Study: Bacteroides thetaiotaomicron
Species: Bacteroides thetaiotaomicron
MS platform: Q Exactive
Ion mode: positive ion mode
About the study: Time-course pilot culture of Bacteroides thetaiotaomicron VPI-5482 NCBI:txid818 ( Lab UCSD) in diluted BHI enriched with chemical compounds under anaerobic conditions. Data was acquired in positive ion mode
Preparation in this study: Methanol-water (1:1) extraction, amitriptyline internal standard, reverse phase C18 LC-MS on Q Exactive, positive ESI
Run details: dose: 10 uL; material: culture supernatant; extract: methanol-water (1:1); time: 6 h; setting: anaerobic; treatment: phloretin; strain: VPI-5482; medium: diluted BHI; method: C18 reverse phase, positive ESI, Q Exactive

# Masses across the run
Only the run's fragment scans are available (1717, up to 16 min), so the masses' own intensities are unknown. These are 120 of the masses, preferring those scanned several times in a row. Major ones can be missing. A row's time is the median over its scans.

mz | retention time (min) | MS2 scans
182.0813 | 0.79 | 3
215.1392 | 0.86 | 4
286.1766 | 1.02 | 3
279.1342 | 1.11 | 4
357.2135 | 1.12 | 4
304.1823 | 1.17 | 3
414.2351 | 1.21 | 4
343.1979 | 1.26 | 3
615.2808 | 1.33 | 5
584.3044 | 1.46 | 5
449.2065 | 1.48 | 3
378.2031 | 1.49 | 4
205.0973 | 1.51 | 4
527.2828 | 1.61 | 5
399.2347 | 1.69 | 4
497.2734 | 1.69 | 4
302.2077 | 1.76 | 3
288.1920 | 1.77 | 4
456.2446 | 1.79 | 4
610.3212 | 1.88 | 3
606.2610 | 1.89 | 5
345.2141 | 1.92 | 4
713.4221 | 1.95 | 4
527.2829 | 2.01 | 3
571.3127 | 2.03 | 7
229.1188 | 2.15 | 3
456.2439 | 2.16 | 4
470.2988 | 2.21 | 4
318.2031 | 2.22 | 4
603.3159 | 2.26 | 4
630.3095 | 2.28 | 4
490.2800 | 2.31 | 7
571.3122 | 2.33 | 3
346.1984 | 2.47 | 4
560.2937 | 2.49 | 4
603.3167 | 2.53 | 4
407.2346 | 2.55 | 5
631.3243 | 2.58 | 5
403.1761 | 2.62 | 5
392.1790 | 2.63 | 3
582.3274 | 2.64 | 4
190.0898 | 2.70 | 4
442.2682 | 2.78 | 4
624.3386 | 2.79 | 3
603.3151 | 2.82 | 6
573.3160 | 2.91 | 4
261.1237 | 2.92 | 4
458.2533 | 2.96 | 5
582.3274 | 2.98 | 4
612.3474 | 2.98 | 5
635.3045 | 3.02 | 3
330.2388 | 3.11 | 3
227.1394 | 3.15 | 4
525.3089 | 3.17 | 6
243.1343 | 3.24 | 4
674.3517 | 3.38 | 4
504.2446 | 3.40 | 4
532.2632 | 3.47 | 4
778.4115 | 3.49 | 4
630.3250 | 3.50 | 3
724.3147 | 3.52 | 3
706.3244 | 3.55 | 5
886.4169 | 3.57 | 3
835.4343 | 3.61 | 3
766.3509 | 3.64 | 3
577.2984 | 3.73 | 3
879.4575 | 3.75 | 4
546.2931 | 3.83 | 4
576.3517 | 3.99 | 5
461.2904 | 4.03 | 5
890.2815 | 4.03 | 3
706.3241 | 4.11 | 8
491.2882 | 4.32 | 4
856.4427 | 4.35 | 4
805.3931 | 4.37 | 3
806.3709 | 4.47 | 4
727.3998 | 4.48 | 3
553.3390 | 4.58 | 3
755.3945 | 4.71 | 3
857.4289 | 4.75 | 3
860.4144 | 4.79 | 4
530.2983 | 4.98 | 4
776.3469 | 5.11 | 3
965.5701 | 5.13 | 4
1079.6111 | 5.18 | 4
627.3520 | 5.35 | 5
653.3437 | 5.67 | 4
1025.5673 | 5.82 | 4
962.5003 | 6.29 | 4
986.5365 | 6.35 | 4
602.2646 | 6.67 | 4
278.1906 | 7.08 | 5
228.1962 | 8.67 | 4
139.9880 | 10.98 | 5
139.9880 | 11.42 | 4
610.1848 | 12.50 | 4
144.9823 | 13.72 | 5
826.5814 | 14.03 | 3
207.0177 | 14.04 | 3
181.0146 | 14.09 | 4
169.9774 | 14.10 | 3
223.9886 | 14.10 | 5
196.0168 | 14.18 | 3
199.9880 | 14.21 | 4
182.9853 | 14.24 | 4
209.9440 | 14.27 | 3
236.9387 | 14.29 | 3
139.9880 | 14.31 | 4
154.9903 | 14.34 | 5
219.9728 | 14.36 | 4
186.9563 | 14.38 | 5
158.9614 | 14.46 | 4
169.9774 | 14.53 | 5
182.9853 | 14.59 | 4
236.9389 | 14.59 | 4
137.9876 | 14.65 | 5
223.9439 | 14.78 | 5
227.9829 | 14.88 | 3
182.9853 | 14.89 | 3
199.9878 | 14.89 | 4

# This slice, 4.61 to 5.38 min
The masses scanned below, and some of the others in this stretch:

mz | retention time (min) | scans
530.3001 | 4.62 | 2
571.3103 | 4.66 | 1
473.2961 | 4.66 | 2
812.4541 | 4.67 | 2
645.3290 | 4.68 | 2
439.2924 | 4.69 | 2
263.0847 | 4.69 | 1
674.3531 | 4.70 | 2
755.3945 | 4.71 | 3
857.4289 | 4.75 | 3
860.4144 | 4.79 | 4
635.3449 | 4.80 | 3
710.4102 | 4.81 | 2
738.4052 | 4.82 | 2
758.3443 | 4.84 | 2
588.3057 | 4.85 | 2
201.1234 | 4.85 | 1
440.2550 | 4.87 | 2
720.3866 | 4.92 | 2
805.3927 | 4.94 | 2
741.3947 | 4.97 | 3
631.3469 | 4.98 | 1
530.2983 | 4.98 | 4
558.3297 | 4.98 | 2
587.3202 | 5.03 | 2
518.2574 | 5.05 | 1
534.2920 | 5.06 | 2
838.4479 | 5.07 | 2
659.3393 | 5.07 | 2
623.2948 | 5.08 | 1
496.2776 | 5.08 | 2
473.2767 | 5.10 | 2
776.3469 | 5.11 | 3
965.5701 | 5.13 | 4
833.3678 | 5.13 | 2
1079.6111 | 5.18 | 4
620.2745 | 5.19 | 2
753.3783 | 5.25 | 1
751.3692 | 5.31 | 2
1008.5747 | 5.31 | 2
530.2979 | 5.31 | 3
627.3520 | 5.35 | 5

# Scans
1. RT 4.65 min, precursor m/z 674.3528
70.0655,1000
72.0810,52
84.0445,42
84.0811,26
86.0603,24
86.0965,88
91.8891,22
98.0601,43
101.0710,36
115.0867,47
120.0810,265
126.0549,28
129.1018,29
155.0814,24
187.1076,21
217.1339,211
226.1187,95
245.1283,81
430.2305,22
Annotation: [M+H]+ of C32H47N7O9; a weak lead is CC(C)C(NC(=O)C(CO)NC(=O)C(CCC(N)=O)NC(=O)C1CCCN1C(=O)C1CCCN1C(=O)C(N)Cc1ccccc1)C(=O)O or something close to it.
Annotated peaks: m/z 70.0655 C4H8N+; m/z 72.0810 C4H10N+; m/z 84.0445 C4H6NO+; m/z 86.0965 C5H12N+; m/z 98.0601 C5H8NO+; m/z 115.0867 C5H11N2O+; m/z 120.0810 C8H10N+; m/z 217.1339 C13H17N2O+; m/z 226.1187 C10H16N3O3+; m/z 245.1283 C14H17N2O2+

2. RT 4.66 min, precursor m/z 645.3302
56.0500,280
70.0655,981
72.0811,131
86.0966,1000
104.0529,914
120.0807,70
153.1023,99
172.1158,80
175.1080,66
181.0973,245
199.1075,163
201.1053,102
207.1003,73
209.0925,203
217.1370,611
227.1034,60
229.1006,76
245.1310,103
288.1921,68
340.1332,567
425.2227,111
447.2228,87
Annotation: Best ion formula, uncertain: C28H49N6O9S+.
Ranked candidates for C28H48N6O9S [M+H]+: CCC(C)C(NC(=O)C(CCSC)NC(=O)C1CCCN1C(=O)C(N)CCC(=O)O)C(=O)NCC(=O)NC(C(=O)O)C(C)C 0.19; not listed 0.81
Annotated peaks: m/z 56.0500 C3H6N+; m/z 70.0655 C4H8N+; m/z 72.0811 C4H10N+; m/z 86.0966 C5H12N+; m/z 104.0529 C4H10NS+; m/z 120.0807 C8H10N+; m/z 153.1023 C8H13N2O+; m/z 172.1158 C9H18NS+; m/z 175.1080 C7H15N2O3+; m/z 181.0973 C9H13N2O2+; m/z 199.1075 C9H15N2O3+; m/z 201.1053 C9H17N2OS+; m/z 209.0925 C10H13N2O3+; m/z 217.1370 C10H21N2OS+; m/z 288.1921 C13H26N3O4+; m/z 425.2227 C20H33N4O4S+

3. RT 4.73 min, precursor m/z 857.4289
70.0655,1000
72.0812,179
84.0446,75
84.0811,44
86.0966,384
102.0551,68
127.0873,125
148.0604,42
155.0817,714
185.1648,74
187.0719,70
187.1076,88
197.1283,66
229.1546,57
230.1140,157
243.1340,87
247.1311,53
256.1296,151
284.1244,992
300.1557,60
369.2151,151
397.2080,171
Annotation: Small ions: 155.0817 C7H11N2O2+, 127.0873 C6H11N2O+, 102.0551 C4H8NO2+, 86.0966 C5H12N+, 84.0446 C4H6NO+, 72.0812 C4H10N+, 70.0655 C4H8N+. Possible markers: 86.0966 (leucine or isoleucine immonium), 70.0655 (proline immonium).

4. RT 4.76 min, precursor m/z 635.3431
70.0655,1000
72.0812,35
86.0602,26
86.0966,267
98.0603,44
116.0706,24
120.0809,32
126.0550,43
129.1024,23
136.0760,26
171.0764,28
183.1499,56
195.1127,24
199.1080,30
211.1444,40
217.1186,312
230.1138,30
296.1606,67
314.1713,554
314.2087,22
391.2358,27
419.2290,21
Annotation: Best ion formula, uncertain: C30H47N6O9+.
Annotated peaks: m/z 70.0655 C4H8N+; m/z 86.0966 C5H12N+; m/z 98.0603 C5H8NO+; m/z 126.0550 C6H8NO2+; m/z 183.1499 C10H19N2O+; m/z 211.1444 C11H19N2O2+; m/z 217.1186 C9H17N2O4+; m/z 296.1606 C14H22N3O4+; m/z 314.1713 C14H24N3O5+

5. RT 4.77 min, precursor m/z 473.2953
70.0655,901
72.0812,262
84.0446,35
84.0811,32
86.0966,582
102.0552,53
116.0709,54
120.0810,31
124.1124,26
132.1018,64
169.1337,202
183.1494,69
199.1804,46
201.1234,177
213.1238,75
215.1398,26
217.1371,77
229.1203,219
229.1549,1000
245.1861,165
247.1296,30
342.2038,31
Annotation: Likely formula C22H40N4O7 ([M+H]+, ion C22H41N4O7+). This scan alone may not settle the call.
Annotated peaks: m/z 70.0655 C4H8N+; m/z 72.0812 C4H10N+; m/z 86.0966 C5H12N+; m/z 102.0552 C4H8NO2+; m/z 116.0709 C5H10NO2+; m/z 132.1018 C6H14NO2+; m/z 169.1337 C9H17N2O+; m/z 183.1494 C10H19N2O+; m/z 199.1804 C11H23N2O+; m/z 201.1234 C9H17N2O3+; m/z 213.1238 C10H17N2O3+; m/z 229.1203 C13H15N3O+•; m/z 229.1549 C11H21N2O3+; m/z 245.1861 C12H25N2O3+

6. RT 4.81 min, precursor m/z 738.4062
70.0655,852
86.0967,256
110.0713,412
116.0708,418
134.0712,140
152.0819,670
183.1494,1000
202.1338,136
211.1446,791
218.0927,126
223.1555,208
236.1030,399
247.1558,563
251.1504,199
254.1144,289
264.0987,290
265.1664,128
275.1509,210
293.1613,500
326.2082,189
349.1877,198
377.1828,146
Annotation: Likely formula C34H55N7O11 ([M+H]+, ion C34H56N7O11+).
Ranked candidates for C34H55N7O11 [M+H]+: CC(C)CC(NC(=O)C1CCCN1C(=O)C(CC(C)C)NC(=O)C(Cc1cnc[nH]1)NCC(=O)C(O)C(O)C(O)CO)C(=O)N1CCCC1C(=O)O (in silico) 0.13; not listed 0.87
Annotated peaks: m/z 70.0655 C4H8N+; m/z 86.0967 C5H12N+; m/z 110.0713 C5H8N3+; m/z 116.0708 C5H10NO2+; m/z 134.0712 C7H8N3+; m/z 152.0819 C7H10N3O+; m/z 183.1494 C10H19N2O+; m/z 202.1338 C12H16N3+; m/z 211.1446 C11H19N2O2+; m/z 218.0927 C11H12N3O2+; m/z 223.1555 C11H19N4O+; m/z 236.1030 C11H14N3O3+; m/z 247.1558 C13H19N4O+; m/z 251.1504 C12H19N4O2+; m/z 265.1664 C13H21N4O2+; m/z 275.1509 C14H19N4O2+; m/z 293.1613 C14H21N4O3+; m/z 349.1877 C17H25N4O4+; m/z 377.1828 C18H25N4O5+

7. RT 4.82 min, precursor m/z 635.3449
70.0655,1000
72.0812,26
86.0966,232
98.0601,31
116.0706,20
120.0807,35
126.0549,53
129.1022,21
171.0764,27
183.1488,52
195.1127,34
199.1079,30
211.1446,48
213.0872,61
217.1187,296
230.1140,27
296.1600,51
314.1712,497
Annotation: Ranked ion formulas (unconfirmed): C35H47N4O7+ 0.10. Small ions: 126.0549 C6H8NO2+, 86.0966 C5H12N+, 70.0655 C4H8N+. Possible markers: 86.0966 (leucine or isoleucine immonium), 70.0655 (proline immonium).

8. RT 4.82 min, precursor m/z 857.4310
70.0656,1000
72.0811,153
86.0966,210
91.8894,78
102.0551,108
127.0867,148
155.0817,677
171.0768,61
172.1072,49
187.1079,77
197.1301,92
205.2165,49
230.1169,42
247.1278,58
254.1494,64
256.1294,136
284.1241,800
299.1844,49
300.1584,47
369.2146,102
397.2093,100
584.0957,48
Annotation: Small ions: 171.0768 C7H11N2O3+, 155.0817 C7H11N2O2+, 127.0867 C6H11N2O+, 102.0551 C4H8NO2+, 86.0966 C5H12N+, 72.0811 C4H10N+, 70.0656 C4H8N+. Possible markers: 86.0966 (leucine or isoleucine immonium), 70.0656 (proline immonium).

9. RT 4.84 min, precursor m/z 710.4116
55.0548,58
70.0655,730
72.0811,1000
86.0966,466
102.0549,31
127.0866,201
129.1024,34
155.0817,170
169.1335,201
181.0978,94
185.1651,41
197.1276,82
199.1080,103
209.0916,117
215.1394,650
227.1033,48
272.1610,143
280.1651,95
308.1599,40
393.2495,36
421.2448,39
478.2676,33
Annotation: Likely CC(C)CC(NC(=O)C(NC(=O)C1CCCN1C(=O)C(N)CCC(=O)O)C(C)C)C(=O)NCC(=O)N1CCCC1C(=O)NC(C(=O)O)C(C)C or a close isomer (C33H55N7O10, [M+H]+).
Annotated peaks: m/z 55.0548 C4H7+; m/z 70.0655 C4H8N+; m/z 72.0811 C4H10N+; m/z 86.0966 C5H12N+; m/z 127.0866 C6H11N2O+; m/z 155.0817 C7H11N2O2+; m/z 169.1335 C9H17N2O+; m/z 181.0978 C9H13N2O2+; m/z 185.1651 C10H21N2O+; m/z 199.1080 C9H15N2O3+; m/z 209.0916 C10H13N2O3+; m/z 215.1394 C10H19N2O3+; m/z 272.1610 C12H22N3O4+; m/z 280.1651 C14H22N3O3+

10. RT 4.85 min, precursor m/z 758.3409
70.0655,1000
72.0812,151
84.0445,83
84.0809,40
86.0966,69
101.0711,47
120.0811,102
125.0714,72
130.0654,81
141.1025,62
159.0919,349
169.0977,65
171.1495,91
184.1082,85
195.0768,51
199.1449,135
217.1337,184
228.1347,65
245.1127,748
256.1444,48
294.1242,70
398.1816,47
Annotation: Small ions: 171.1495 C9H19N2O+, 169.0977 C8H13N2O2+, 159.0919 C10H11N2+, 141.1025 C7H13N2O+, 130.0654 C9H8N+, 125.0714 C6H9N2O+, 120.0811 C8H10N+, 86.0966 C5H12N+, 84.0445 C4H6NO+, 72.0812 C4H10N+, 70.0655 C4H8N+. Possible markers: 159.0919 (tryptophan immonium), 70.0655 (proline immonium).

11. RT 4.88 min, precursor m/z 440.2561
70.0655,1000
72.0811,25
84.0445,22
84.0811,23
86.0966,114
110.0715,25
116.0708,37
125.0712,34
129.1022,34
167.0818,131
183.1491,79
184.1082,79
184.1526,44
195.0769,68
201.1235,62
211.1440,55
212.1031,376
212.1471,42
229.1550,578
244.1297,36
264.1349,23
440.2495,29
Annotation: Ranked ion formulas (unconfirmed): C25H34N3O4+ 0.08. Small ions: 167.0818 C8H11N2O2+, 86.0966 C5H12N+, 70.0655 C4H8N+. Possible markers: 70.0655 (proline immonium).

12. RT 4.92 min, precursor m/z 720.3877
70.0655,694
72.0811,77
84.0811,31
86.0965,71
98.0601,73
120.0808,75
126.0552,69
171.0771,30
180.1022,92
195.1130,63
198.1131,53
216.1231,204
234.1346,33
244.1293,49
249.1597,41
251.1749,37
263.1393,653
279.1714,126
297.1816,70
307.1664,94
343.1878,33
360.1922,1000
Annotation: Small ions: 126.0552 C6H8NO2+, 120.0808 C8H10N+, 98.0601 C5H8NO+, 86.0965 C5H12N+, 72.0811 C4H10N+, 70.0655 C4H8N+. Possible markers: 70.0655 (proline immonium).

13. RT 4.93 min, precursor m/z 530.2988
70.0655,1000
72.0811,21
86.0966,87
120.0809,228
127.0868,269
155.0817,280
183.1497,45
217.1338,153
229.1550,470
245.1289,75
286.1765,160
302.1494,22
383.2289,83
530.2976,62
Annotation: [M+H]+ of C27H39N5O6; a weak lead is CCC(C)C(NC(=O)C1CCCN1C(=O)CNC(=O)C1CCCN1C(=O)C(N)Cc1ccccc1)C(=O)O or something close to it.
Ranked candidates for C27H39N5O6 [M+H]+: CCC(C)C(NC(=O)C1CCCN1C(=O)CNC(=O)C1CCCN1C(=O)C(N)Cc1ccccc1)C(=O)O 0.40; CC(C)CC(NC(=O)C1CCCN1C(=O)CNC(=O)C1CCCN1C(=O)C(N)Cc1ccccc1)C(=O)O (in silico) 0.04; not listed 0.56
Annotated peaks: m/z 70.0655 C4H8N+; m/z 86.0966 C5H12N+; m/z 120.0809 C8H10N+; m/z 127.0868 C6H11N2O+; m/z 155.0817 C7H11N2O2+; m/z 183.1497 C10H19N2O+; m/z 217.1338 C13H17N2O+; m/z 229.1550 C11H21N2O3+; m/z 245.1289 C14H17N2O2+; m/z 286.1765 C13H24N3O4+; m/z 383.2289 C18H31N4O5+; m/z 530.2976 C27H40N5O6+ (precursor)

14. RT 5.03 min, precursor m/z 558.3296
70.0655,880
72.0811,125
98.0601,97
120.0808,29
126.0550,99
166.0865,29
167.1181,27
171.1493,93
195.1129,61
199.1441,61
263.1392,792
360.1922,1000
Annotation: Likely CC(C)C(N)C(=O)NC(C(=O)N1CCCC1C(=O)N1CCCC1C(=O)NC(Cc1ccccc1)C(=O)O)C(C)C or a close isomer (C29H43N5O6, [M+H]+).
Annotated peaks: m/z 70.0655 C4H8N+; m/z 72.0811 C4H10N+; m/z 98.0601 C5H8NO+; m/z 126.0550 C6H8NO2+; m/z 171.1493 C9H19N2O+; m/z 195.1129 C10H15N2O2+; m/z 199.1441 C10H19N2O2+; m/z 263.1392 C14H19N2O3+; m/z 360.1922 C19H26N3O4+

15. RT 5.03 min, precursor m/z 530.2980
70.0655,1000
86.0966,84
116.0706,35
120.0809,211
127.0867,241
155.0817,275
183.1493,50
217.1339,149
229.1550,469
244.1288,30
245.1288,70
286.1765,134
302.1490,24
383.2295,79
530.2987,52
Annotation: [M+H]+ of C27H39N5O6; a weak lead is CCC(C)C(NC(=O)C1CCCN1C(=O)CNC(=O)C1CCCN1C(=O)C(N)Cc1ccccc1)C(=O)O or something close to it.
Ranked candidates for C27H39N5O6 [M+H]+: CCC(C)C(NC(=O)C1CCCN1C(=O)CNC(=O)C1CCCN1C(=O)C(N)Cc1ccccc1)C(=O)O 0.40; CC(C)CC(NC(=O)C1CCCN1C(=O)CNC(=O)C1CCCN1C(=O)C(N)Cc1ccccc1)C(=O)O (in silico) 0.04; not listed 0.56
Annotated peaks: m/z 70.0655 C4H8N+; m/z 86.0966 C5H12N+; m/z 120.0809 C8H10N+; m/z 127.0867 C6H11N2O+; m/z 155.0817 C7H11N2O2+; m/z 183.1493 C10H19N2O+; m/z 217.1339 C13H17N2O+; m/z 229.1550 C11H21N2O3+; m/z 245.1288 C14H17N2O2+; m/z 286.1765 C13H24N3O4+; m/z 383.2295 C18H31N4O5+; m/z 530.2987 C27H40N5O6+ (precursor)

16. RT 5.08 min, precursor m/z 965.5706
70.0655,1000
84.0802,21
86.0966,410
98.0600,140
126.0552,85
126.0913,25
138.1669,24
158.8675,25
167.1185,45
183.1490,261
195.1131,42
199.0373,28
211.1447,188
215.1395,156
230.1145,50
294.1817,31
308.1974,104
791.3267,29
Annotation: Best ion formula, uncertain: C45H77N10O13+.
Ranked candidates for C45H76N10O13 [M+H]+: CCC(C)C(N)C(=O)N1CCCC1C(=O)N1CCCC1C(=O)NC(CC(C)C)C(=O)NC(C(=O)NC(CCC(N)=O)C(=O)NC(C(=O)N1CCCC1C(=O)NC(C(=O)O)C(C)C)C(C)O)C(C)O 0.12; not listed 0.88
Annotated peaks: m/z 70.0655 C4H8N+; m/z 86.0966 C5H12N+; m/z 98.0600 C5H8NO+; m/z 126.0552 C6H8NO2+; m/z 167.1185 C9H15N2O+; m/z 183.1490 C10H19N2O+; m/z 195.1131 C10H15N2O2+; m/z 211.1447 C11H19N2O2+; m/z 215.1395 C10H19N2O3+; m/z 308.1974 C16H26N3O3+

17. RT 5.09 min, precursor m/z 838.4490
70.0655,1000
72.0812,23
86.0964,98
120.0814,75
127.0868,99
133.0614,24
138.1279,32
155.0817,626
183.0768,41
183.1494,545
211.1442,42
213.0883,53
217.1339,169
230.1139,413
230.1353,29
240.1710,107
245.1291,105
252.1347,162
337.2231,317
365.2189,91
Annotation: [M+H]+ of C41H59N9O10; a weak lead is CCC(C)C(NC(=O)C1CCCN1C(=O)CNC(=O)C1CCCN1C(=O)C(Cc1ccccc1)NC(=O)C1CCCN1)C(=O)N1CCCC1C(=O)NC(CC(N)=O)C(=O)O or something close to it.
Ranked candidates for C41H59N9O10 [M+H]+: CCC(C)C(NC(=O)C1CCCN1C(=O)CNC(=O)C1CCCN1C(=O)C(Cc1ccccc1)NC(=O)C1CCCN1)C(=O)N1CCCC1C(=O)NC(CC(N)=O)C(=O)O 0.42; CC(C)CC(NC(=O)C1CCCN1C(=O)CNC(=O)C1CCCN1C(=O)C(Cc1ccccc1)NC(=O)C1CCCN1)C(=O)N1CCCC1C(=O)NC(CC(N)=O)C(=O)O (in silico) 0.03; not listed 0.55
Annotated peaks: m/z 70.0655 C4H8N+; m/z 86.0964 C5H12N+; m/z 120.0814 C8H10N+; m/z 127.0868 C6H11N2O+; m/z 155.0817 C7H11N2O2+; m/z 183.0768 C8H11N2O3+; m/z 183.1494 C10H19N2O+; m/z 211.1442 C11H19N2O2+; m/z 213.0883 C10H9N6+; m/z 217.1339 C13H17N2O+; m/z 230.1139 C9H16N3O4+; m/z 240.1710 C12H22N3O2+; m/z 245.1291 C14H17N2O2+; m/z 252.1347 C12H18N3O3+

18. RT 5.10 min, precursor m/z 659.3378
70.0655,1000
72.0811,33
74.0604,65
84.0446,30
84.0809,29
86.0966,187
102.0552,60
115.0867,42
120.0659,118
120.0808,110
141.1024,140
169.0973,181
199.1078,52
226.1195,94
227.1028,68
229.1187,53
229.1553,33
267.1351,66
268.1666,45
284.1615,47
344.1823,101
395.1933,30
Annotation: Best ion formula, uncertain: C32H47N6O9+.
Annotated peaks: m/z 70.0655 C4H8N+; m/z 74.0604 C3H8NO+; m/z 86.0966 C5H12N+; m/z 102.0552 C4H8NO2+; m/z 115.0867 C5H11N2O+; m/z 120.0659 C4H10NO3+; m/z 120.0808 C8H10N+; m/z 141.1024 C7H13N2O+; m/z 169.0973 C8H13N2O2+; m/z 199.1078 C9H15N2O3+; m/z 226.1195 C10H16N3O3+; m/z 227.1028 C10H15N2O4+; m/z 229.1187 C10H17N2O4+; m/z 268.1666 C13H22N3O3+; m/z 284.1615 C13H22N3O4+; m/z 344.1823 C15H26N3O6+

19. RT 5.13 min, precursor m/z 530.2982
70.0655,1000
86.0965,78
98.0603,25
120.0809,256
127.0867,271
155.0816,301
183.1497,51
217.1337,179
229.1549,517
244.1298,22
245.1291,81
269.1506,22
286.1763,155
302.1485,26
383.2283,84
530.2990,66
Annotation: [M+H]+ of C27H39N5O6; a weak lead is CCC(C)C(NC(=O)C1CCCN1C(=O)CNC(=O)C1CCCN1C(=O)C(N)Cc1ccccc1)C(=O)O or something close to it.
Ranked candidates for C27H39N5O6 [M+H]+: CCC(C)C(NC(=O)C1CCCN1C(=O)CNC(=O)C1CCCN1C(=O)C(N)Cc1ccccc1)C(=O)O 0.40; CC(C)CC(NC(=O)C1CCCN1C(=O)CNC(=O)C1CCCN1C(=O)C(N)Cc1ccccc1)C(=O)O (in silico) 0.04; not listed 0.56
Annotated peaks: m/z 70.0655 C4H8N+; m/z 86.0965 C5H12N+; m/z 120.0809 C8H10N+; m/z 127.0867 C6H11N2O+; m/z 155.0816 C7H11N2O2+; m/z 183.1497 C10H19N2O+; m/z 217.1337 C13H17N2O+; m/z 229.1549 C11H21N2O3+; m/z 245.1291 C14H17N2O2+; m/z 286.1763 C13H24N3O4+; m/z 383.2283 C18H31N4O5+; m/z 530.2990 C27H40N5O6+ (precursor)

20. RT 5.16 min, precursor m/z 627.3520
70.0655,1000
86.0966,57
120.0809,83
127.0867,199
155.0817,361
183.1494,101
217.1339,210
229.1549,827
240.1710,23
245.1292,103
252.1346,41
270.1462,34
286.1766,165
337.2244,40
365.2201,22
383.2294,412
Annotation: Likely Isoleucine, L-prolyl-phenylalanyl-prolylglycyl-prolyl-, CCC(C)C(NC(=O)C1CCCN1C(=O)CNC(=O)C1CCCN1C(=O)C(Cc1ccccc1)NC(=O)C1CCCN1)C(=O)O or a close isomer (C32H46N6O7, [M+H]+).
Annotated peaks: m/z 70.0655 C4H8N+; m/z 86.0966 C5H12N+; m/z 120.0809 C8H10N+; m/z 127.0867 C6H11N2O+; m/z 155.0817 C7H11N2O2+; m/z 183.1494 C10H19N2O+; m/z 217.1339 C13H17N2O+; m/z 229.1549 C11H21N2O3+; m/z 245.1292 C14H17N2O2+; m/z 252.1346 C12H18N3O3+; m/z 286.1766 C13H24N3O4+; m/z 383.2294 C18H31N4O5+

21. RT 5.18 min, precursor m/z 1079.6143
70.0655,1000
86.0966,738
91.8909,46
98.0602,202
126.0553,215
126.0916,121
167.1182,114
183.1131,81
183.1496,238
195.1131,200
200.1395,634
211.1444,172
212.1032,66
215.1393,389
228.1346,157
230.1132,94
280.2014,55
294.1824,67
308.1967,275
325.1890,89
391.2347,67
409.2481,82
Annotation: [M+H]+ of C49H82N12O15; a weak lead is CCC(C)C(NC(=O)C(N)CC(N)=O)C(=O)N1CCCC1C(=O)N1CCCC1C(=O)NC(CC(C)C)C(=O)NC(C(=O)NC(CCC(N)=O)C(=O)NC(C(=O)N1CCCC1C(=O)NC(C(=O)O)C(C)C)C(C)O)C(C)O or something close to it.
Ranked candidates for C49H82N12O15 [M+H]+: CCC(C)C(NC(=O)C(N)CC(N)=O)C(=O)N1CCCC1C(=O)N1CCCC1C(=O)NC(CC(C)C)C(=O)NC(C(=O)NC(CCC(N)=O)C(=O)NC(C(=O)N1CCCC1C(=O)NC(C(=O)O)C(C)C)C(C)O)C(C)O 0.25; not listed 0.75
Annotated peaks: m/z 70.0655 C4H8N+; m/z 86.0966 C5H12N+; m/z 98.0602 C5H8NO+; m/z 126.0553 C6H8NO2+; m/z 126.0916 C7H12NO+; m/z 167.1182 C9H15N2O+; m/z 183.1131 C9H15N2O2+; m/z 183.1496 C10H19N2O+; m/z 195.1131 C10H15N2O2+; m/z 200.1395 C9H18N3O2+; m/z 211.1444 C11H19N2O2+; m/z 212.1032 C9H14N3O3+; m/z 215.1393 C10H19N2O3+; m/z 228.1346 C10H18N3O3+; m/z 230.1132 C9H16N3O4+; m/z 280.2014 C15H26N3O2+; m/z 294.1824 C15H24N3O3+; m/z 308.1967 C16H26N3O3+; m/z 325.1890 C16H21N8+; m/z 409.2481 C25H33N2O3+

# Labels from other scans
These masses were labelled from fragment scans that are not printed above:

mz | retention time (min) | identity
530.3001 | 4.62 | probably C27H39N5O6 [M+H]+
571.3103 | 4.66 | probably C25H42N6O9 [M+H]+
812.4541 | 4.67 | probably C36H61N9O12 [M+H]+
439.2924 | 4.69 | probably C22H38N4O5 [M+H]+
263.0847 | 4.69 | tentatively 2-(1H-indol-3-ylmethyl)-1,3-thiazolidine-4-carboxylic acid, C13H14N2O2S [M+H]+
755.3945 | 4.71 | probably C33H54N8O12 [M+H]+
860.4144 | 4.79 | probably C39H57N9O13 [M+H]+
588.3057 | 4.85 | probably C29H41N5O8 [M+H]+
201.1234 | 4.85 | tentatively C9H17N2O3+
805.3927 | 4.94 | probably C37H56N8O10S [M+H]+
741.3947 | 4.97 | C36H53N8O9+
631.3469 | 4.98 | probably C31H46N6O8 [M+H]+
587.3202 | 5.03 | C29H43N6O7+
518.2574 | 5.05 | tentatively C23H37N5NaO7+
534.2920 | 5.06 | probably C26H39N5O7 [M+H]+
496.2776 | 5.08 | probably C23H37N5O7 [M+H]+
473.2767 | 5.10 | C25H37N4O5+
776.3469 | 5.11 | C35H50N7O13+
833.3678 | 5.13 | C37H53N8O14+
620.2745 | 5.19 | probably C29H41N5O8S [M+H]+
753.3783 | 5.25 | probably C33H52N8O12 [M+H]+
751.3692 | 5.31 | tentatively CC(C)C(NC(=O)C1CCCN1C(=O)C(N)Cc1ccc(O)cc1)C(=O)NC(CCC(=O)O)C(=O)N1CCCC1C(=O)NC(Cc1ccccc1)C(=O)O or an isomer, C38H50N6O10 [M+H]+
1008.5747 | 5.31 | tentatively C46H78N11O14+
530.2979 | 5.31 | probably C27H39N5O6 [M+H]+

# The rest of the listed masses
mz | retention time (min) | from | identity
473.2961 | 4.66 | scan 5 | probably C22H40N4O7 [M+H]+
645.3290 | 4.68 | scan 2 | tentatively C28H49N6O9S+
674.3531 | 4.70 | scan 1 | tentatively CC(C)C(NC(=O)C(CO)NC(=O)C(CCC(N)=O)NC(=O)C1CCCN1C(=O)C1CCCN1C(=O)C(N)Cc1ccccc1)C(=O)O or an isomer, C32H47N7O9 [M+H]+
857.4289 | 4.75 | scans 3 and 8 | no label
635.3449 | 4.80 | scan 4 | tentatively C30H47N6O9+
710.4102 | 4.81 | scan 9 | likely CC(C)CC(NC(=O)C(NC(=O)C1CCCN1C(=O)C(N)CCC(=O)O)C(C)C)C(=O)NCC(=O)N1CCCC1C(=O)NC(C(=O)O)C(C)C or an isomer, C33H55N7O10 [M+H]+
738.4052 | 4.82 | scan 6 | probably C34H55N7O11 [M+H]+
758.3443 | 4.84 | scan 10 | no label
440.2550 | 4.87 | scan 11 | no label
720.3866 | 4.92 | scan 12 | no label
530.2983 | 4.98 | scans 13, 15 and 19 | tentatively CCC(C)C(NC(=O)C1CCCN1C(=O)CNC(=O)C1CCCN1C(=O)C(N)Cc1ccccc1)C(=O)O or an isomer, C27H39N5O6 [M+H]+
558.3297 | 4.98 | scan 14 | likely CC(C)C(N)C(=O)NC(C(=O)N1CCCC1C(=O)N1CCCC1C(=O)NC(Cc1ccccc1)C(=O)O)C(C)C or an isomer, C29H43N5O6 [M+H]+
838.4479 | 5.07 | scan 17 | tentatively CCC(C)C(NC(=O)C1CCCN1C(=O)CNC(=O)C1CCCN1C(=O)C(Cc1ccccc1)NC(=O)C1CCCN1)C(=O)N1CCCC1C(=O)NC(CC(N)=O)C(=O)O or an isomer, C41H59N9O10 [M+H]+
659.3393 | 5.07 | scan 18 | tentatively C32H47N6O9+
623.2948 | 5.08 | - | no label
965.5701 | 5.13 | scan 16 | tentatively C45H77N10O13+
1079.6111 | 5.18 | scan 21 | tentatively CCC(C)C(NC(=O)C(N)CC(N)=O)C(=O)N1CCCC1C(=O)N1CCCC1C(=O)NC(CC(C)C)C(=O)NC(C(=O)NC(CCC(N)=O)C(=O)NC(C(=O)N1CCCC1C(=O)NC(C(=O)O)C(C)C)C(C)O)C(C)O or an isomer, C49H82N12O15 [M+H]+
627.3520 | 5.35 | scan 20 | likely Isoleucine, L-prolyl-phenylalanyl-prolylglycyl-prolyl- or an isomer, C32H46N6O7 [M+H]+